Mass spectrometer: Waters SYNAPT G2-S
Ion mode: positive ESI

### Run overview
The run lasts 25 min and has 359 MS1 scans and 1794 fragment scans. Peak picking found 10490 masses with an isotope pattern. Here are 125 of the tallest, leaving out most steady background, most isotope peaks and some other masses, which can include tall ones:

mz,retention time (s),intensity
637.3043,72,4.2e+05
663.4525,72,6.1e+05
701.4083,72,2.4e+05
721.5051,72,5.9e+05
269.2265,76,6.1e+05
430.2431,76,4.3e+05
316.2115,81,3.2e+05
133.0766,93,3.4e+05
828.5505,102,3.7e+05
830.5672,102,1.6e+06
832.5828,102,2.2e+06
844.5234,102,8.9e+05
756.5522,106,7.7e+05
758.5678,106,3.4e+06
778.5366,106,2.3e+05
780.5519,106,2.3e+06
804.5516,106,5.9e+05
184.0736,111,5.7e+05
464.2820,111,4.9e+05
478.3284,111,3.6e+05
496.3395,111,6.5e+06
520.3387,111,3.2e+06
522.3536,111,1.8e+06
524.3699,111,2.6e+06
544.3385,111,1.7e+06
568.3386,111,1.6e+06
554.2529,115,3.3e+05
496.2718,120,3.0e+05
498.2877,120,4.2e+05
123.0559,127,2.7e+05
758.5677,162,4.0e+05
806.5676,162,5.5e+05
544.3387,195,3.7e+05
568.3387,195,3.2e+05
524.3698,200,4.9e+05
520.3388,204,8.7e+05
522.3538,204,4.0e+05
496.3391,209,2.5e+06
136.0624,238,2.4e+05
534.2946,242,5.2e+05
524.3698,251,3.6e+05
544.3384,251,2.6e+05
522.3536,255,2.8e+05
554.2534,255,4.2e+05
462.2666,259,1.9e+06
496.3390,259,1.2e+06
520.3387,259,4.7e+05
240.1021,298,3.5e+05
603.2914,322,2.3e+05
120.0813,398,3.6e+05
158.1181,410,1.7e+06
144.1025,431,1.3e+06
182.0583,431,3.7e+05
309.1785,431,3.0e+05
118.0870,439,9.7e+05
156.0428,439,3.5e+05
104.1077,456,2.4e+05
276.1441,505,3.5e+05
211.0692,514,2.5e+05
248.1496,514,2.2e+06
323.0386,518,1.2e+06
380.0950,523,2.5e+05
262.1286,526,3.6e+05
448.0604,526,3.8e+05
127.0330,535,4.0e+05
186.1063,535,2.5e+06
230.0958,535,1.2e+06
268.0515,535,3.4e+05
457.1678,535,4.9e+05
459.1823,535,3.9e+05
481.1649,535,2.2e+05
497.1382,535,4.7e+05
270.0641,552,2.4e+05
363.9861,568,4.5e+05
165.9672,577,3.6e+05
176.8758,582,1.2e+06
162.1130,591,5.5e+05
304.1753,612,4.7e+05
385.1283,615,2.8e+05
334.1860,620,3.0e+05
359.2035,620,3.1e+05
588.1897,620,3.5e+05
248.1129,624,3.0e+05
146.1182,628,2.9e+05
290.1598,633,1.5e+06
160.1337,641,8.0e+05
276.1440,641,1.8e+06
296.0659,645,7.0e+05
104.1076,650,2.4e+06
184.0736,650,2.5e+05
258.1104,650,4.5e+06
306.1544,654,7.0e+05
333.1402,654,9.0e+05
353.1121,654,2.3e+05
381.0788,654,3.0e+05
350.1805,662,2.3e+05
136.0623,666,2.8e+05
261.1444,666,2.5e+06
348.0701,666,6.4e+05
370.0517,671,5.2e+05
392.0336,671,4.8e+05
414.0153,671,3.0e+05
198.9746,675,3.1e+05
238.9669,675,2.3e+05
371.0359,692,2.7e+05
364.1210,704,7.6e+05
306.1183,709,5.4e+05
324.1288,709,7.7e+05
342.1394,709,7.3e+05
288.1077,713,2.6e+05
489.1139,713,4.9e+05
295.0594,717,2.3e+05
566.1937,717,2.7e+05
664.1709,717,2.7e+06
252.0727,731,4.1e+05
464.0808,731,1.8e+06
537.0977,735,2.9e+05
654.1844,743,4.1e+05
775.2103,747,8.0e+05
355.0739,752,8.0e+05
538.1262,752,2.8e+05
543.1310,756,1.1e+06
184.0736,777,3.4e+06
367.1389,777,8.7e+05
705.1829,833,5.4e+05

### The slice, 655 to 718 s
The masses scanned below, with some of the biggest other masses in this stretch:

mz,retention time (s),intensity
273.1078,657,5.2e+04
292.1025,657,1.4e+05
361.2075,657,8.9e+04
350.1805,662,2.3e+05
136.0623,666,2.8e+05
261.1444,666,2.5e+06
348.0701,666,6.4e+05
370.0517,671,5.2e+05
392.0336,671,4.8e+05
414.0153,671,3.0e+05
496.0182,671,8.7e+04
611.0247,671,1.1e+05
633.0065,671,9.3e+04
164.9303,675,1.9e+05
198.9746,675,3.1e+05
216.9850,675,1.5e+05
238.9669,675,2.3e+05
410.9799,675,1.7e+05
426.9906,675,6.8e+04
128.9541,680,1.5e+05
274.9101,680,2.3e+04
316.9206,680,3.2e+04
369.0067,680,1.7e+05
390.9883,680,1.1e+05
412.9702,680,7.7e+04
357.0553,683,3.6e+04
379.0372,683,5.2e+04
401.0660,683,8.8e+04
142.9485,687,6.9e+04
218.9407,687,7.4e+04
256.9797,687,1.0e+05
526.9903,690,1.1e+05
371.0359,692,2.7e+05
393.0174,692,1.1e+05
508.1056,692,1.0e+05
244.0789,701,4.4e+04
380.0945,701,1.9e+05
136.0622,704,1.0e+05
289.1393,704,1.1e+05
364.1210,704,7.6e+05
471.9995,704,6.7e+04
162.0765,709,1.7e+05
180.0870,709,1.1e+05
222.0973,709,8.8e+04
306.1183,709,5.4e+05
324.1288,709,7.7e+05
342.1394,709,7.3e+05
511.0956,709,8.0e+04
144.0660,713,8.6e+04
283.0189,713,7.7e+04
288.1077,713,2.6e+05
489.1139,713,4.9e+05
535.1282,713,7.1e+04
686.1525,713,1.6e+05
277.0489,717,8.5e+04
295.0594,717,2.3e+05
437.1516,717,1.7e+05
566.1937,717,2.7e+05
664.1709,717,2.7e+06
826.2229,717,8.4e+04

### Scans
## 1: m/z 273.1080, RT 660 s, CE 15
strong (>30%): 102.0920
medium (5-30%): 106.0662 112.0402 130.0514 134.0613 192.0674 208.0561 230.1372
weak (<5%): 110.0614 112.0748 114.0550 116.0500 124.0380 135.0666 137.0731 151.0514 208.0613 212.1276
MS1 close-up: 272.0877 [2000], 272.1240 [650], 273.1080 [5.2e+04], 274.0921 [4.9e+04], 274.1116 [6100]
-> Fragments with one fitting formula: 112.0402 C5H6NO2+, 106.0662 C7H8N+, 102.0920 C5H12NO+. Candidate ion formulas, none certain: C11H17N2O6+, score 0.40. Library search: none.

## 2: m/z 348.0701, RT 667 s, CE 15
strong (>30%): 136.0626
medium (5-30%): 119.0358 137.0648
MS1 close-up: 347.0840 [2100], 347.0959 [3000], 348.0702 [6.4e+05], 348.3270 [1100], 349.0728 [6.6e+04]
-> Likely adenosine 5'-monophosphate, Nc1ncnc2c1ncn2C1OC(COP(=O)(O)O)C(O)C1O or a close isomer (C10H14N5O7P, [M+H]+).
Annotated peaks: 119.0358 C5H3N4+; 136.0626 C5H6N5+
Candidates for C10H14N5O7P [M+H]+, with the chance of each: adenosine 5'-monophosphate, Nc1ncnc2c1ncn2C1OC(COP(=O)(O)O)C(O)C1O 0.30; 3'-AMP, Nc1ncnc2c1ncn2C1OC(CO)C(OP(=O)(O)O)C1O 0.05; 2'-Adenylic acid, Nc1ncnc2c1ncn2C1OC(CO)C(O)C1OP(=O)(O)O 0.04; other 0.61

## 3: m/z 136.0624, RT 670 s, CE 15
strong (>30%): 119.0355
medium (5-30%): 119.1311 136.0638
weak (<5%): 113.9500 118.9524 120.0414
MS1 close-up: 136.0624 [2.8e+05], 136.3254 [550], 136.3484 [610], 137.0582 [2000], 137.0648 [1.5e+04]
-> Comes out with scan 2, whose fragments include this mass, so it may be a piece broken off in the ion source. From this scan alone: The ion is C5H6N5+. This scan alone may not settle the call.
Annotated peaks: 119.0355 C5H3N4+ loss of NH3; 136.0638 C5H6N5+ precursor

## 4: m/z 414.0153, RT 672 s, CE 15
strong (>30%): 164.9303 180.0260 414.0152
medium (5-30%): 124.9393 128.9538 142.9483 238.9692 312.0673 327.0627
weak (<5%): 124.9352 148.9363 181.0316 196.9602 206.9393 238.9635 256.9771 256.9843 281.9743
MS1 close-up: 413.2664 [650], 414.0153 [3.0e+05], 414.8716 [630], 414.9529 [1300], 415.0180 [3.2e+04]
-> Likely inorganic or metal-containing ion.

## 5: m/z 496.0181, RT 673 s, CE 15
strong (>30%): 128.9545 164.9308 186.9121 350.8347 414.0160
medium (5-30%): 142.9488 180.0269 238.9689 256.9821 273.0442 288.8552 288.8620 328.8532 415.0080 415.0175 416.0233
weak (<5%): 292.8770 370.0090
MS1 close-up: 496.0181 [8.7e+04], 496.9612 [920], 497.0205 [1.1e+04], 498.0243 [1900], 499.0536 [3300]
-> Likely inorganic or metal-containing ion.

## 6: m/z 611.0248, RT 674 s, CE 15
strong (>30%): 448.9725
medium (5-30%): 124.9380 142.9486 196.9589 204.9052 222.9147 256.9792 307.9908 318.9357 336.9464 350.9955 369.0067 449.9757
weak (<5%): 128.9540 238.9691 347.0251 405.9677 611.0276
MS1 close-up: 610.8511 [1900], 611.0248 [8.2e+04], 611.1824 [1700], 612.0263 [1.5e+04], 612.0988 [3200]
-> Likely inorganic or metal-containing ion.

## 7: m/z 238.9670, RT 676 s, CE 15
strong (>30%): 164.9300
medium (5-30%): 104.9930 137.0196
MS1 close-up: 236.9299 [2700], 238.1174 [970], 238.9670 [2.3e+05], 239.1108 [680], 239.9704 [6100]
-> Likely inorganic or metal-containing ion.

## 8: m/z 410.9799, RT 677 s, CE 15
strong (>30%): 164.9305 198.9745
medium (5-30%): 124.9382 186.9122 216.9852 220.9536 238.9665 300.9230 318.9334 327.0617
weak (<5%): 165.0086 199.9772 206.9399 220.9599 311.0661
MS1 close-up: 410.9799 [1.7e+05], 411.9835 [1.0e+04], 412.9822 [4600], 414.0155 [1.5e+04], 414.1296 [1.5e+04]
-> Likely inorganic or metal-containing ion.

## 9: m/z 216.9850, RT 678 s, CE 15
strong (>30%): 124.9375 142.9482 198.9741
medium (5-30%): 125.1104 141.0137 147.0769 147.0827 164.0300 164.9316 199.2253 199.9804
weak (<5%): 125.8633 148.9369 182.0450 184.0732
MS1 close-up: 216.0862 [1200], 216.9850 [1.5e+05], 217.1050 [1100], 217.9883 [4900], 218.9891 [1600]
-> Likely inorganic or metal-containing ion.

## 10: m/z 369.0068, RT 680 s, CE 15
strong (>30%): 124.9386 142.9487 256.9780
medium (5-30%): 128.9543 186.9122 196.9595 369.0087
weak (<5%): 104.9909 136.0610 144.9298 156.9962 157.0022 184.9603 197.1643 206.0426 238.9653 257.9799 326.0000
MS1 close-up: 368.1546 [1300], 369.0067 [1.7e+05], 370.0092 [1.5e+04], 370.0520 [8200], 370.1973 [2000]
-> Likely inorganic or metal-containing ion.

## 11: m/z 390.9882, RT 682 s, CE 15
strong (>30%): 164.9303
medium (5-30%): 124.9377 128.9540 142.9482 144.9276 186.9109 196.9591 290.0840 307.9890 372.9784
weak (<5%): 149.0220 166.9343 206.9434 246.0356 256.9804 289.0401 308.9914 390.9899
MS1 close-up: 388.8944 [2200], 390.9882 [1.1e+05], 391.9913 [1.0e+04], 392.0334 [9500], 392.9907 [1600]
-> Likely inorganic or metal-containing ion.

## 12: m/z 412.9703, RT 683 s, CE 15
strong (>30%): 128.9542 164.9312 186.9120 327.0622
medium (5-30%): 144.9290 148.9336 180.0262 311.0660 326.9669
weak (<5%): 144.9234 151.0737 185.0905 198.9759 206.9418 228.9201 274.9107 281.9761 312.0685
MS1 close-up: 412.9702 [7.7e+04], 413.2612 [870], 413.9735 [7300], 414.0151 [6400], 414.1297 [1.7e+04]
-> Likely inorganic or metal-containing ion.

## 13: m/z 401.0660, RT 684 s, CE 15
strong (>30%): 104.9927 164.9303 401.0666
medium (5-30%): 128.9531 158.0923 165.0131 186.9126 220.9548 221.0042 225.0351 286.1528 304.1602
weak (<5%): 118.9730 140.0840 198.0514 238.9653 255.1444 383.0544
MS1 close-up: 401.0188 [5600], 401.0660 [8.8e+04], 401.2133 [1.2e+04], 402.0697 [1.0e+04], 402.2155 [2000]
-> Likely inorganic or metal-containing ion. This scan alone may not settle the call.

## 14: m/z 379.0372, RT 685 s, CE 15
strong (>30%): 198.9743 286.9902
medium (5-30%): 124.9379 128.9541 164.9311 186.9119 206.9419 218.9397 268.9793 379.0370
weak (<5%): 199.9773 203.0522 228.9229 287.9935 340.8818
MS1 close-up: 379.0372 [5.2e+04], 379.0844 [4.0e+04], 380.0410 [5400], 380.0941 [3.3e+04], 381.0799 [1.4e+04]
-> Likely inorganic or metal-containing ion.

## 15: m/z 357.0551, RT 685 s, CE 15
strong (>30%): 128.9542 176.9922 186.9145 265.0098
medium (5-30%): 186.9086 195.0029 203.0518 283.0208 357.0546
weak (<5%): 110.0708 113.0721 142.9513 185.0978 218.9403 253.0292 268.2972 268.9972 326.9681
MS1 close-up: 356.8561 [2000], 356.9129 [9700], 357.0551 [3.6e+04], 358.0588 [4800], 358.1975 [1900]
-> C9H19NaO11P+; most likely C9H19O11P as [M+Na]+. No structure assigned.

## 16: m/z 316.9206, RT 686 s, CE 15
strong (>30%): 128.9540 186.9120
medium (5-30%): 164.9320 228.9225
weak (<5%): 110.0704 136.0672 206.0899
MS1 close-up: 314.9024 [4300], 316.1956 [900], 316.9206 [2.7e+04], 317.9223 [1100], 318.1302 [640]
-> Likely inorganic or metal-containing ion.

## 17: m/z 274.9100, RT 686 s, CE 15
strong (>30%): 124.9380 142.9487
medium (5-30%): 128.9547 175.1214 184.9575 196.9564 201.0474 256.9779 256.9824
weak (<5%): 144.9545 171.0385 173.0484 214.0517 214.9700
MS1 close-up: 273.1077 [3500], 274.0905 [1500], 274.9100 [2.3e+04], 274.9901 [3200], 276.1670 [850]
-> Likely inorganic or metal-containing ion.

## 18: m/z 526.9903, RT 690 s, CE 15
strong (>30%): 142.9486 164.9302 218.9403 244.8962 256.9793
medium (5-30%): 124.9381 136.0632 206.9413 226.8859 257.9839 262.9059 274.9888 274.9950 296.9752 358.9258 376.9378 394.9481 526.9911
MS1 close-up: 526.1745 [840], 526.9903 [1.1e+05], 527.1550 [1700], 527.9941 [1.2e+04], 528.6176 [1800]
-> Likely inorganic or metal-containing ion.

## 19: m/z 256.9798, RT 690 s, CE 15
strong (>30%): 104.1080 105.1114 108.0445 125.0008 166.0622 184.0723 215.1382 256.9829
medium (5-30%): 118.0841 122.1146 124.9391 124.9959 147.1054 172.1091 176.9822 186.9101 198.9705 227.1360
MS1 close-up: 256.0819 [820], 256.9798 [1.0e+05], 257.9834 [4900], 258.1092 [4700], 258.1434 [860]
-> Mass differences fit C5H8O4 to 124.9391. No confident formula. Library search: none.

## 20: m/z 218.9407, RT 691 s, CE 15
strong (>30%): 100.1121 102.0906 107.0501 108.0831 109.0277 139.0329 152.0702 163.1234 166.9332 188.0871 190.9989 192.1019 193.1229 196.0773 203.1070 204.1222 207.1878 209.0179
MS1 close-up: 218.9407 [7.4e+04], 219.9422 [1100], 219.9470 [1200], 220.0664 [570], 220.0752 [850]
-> No confident formula. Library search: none.

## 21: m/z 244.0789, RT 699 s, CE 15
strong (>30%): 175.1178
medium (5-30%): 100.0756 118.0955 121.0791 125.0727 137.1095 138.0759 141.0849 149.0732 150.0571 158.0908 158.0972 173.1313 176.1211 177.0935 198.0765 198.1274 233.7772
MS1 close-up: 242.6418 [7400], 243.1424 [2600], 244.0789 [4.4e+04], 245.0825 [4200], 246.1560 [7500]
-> Fragments with one fitting formula: 158.0972 C11H12N+. No confident formula. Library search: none.

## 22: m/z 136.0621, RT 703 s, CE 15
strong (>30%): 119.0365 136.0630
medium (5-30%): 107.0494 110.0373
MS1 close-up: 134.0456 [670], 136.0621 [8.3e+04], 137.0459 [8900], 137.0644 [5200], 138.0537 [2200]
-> The ion is C5H6N5+. This scan alone may not settle the call.
Annotated peaks: 119.0365 C5H3N4+ loss of NH3; 136.0630 C5H6N5+ precursor

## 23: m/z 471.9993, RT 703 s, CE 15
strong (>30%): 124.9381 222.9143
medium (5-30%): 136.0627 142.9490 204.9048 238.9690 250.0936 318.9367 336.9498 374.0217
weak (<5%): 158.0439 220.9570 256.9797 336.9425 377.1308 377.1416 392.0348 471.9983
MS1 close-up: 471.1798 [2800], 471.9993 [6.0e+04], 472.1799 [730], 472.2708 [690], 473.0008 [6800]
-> Likely inorganic or metal-containing ion.

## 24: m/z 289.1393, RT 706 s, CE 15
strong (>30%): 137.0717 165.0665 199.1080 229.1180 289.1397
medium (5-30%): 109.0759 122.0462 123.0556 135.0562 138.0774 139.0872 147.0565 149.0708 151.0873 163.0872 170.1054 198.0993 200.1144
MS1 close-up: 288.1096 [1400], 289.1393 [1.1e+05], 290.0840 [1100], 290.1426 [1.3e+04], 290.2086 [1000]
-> Mass differences fit C6H12O6 to 109.0759. Fragments with one fitting formula: 151.0873 C8H11N2O+, 139.0872 C7H11N2O+, 137.0717 C7H9N2O+, 123.0556 C6H7N2O+, 109.0759 C6H9N2+. No confident formula. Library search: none.

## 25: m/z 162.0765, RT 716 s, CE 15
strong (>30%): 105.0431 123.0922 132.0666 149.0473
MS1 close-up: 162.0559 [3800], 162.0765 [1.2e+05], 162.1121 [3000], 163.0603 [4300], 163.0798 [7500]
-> The ion is C6H12NO4+. Possibly formed in the source.

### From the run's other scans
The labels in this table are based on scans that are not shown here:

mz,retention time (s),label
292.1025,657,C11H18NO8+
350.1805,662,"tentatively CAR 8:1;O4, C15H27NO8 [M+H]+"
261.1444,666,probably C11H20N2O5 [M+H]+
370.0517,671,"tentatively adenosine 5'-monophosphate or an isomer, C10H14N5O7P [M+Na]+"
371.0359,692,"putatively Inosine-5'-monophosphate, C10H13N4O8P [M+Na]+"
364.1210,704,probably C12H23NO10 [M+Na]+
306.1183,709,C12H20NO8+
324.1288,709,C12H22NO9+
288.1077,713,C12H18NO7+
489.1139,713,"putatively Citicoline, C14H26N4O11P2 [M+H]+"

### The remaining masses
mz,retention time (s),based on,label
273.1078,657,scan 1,unknown
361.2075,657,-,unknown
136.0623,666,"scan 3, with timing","C5H6N5+, probably an in-source fragment of the molecule that gives 348.0701 (likely adenosine 5'-monophosphate or an isomer)"
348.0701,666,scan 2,"likely adenosine 5'-monophosphate or an isomer, C10H14N5O7P [M+H]+"
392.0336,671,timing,probably [M+2Na-H]+ of the molecule that gives 370.0517 (tentatively adenosine 5'-monophosphate or an isomer)
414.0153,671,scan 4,probably an inorganic or metal-containing ion
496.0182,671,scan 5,probably an inorganic or metal-containing ion
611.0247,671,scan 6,probably an inorganic or metal-containing ion
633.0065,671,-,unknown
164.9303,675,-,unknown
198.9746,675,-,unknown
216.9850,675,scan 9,probably an inorganic or metal-containing ion
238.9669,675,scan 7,probably an inorganic or metal-containing ion
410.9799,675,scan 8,probably an inorganic or metal-containing ion
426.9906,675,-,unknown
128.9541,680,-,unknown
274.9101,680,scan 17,probably an inorganic or metal-containing ion
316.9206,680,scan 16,probably an inorganic or metal-containing ion
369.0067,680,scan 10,probably an inorganic or metal-containing ion
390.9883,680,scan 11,probably an inorganic or metal-containing ion
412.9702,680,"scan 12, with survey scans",probably an isotope peak of 410.9799
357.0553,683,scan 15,probably C9H19O11P [M+Na]+
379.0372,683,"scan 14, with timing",probably [M+2Na-H]+ of the molecule that gives 357.0553 (C9H19O11P)
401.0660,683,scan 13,probably an inorganic or metal-containing ion
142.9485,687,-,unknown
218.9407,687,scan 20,unknown
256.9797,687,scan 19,unknown
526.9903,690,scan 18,probably an inorganic or metal-containing ion
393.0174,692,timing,probably [M+2Na-H]+ of the molecule that gives 371.0359 (putatively Inosine-5'-monophosphate)
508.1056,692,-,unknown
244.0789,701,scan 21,unknown
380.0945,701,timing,probably [M+K]+ of the molecule that gives 364.1210 (C12H23NO10)
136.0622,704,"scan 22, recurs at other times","probably C5H6N5+ (perhaps background, or a peak's tail)"
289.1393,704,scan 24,unknown
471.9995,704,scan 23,probably an inorganic or metal-containing ion
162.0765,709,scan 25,probably C6H12NO4+
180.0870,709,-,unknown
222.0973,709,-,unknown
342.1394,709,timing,probably [M+H]+ of the molecule that gives 364.1210 (C12H23NO10)
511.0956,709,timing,probably [M+Na]+ of the molecule that gives 489.1139 (putatively Citicoline)
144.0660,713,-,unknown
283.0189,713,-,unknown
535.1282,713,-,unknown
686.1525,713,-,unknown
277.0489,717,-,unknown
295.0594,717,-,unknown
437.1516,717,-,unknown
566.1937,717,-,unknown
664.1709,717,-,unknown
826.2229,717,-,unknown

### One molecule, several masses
- At 666 s, 2 masses probably come from one molecule, likely adenosine 5'-monophosphate or an isomer (C10H14N5O7P): 348.0701 [M+H]+ and 136.0623 fragment.
- At 671 s, 2 masses probably come from one molecule, tentatively adenosine 5'-monophosphate or an isomer (C10H14N5O7P): 370.0517 [M+Na]+ and 392.0336 [M+2Na-H]+.
- At 683 s, 2 masses probably come from one molecule, C9H19O11P: 357.0553 [M+Na]+ and 379.0372 [M+2Na-H]+.
- At 692 s, 2 masses probably come from one molecule, putatively Inosine-5'-monophosphate (C10H13N4O8P): 371.0359 [M+Na]+ and 393.0174 [M+2Na-H]+.
- At 704 s, 3 masses probably come from one molecule, C12H23NO10: 364.1210 [M+Na]+, 342.1394 [M+H]+ and 380.0945 [M+K]+.
- At 713 s, 2 masses probably come from one molecule, putatively Citicoline (C14H26N4O11P2): 489.1139 [M+H]+ and 511.0956 [M+Na]+.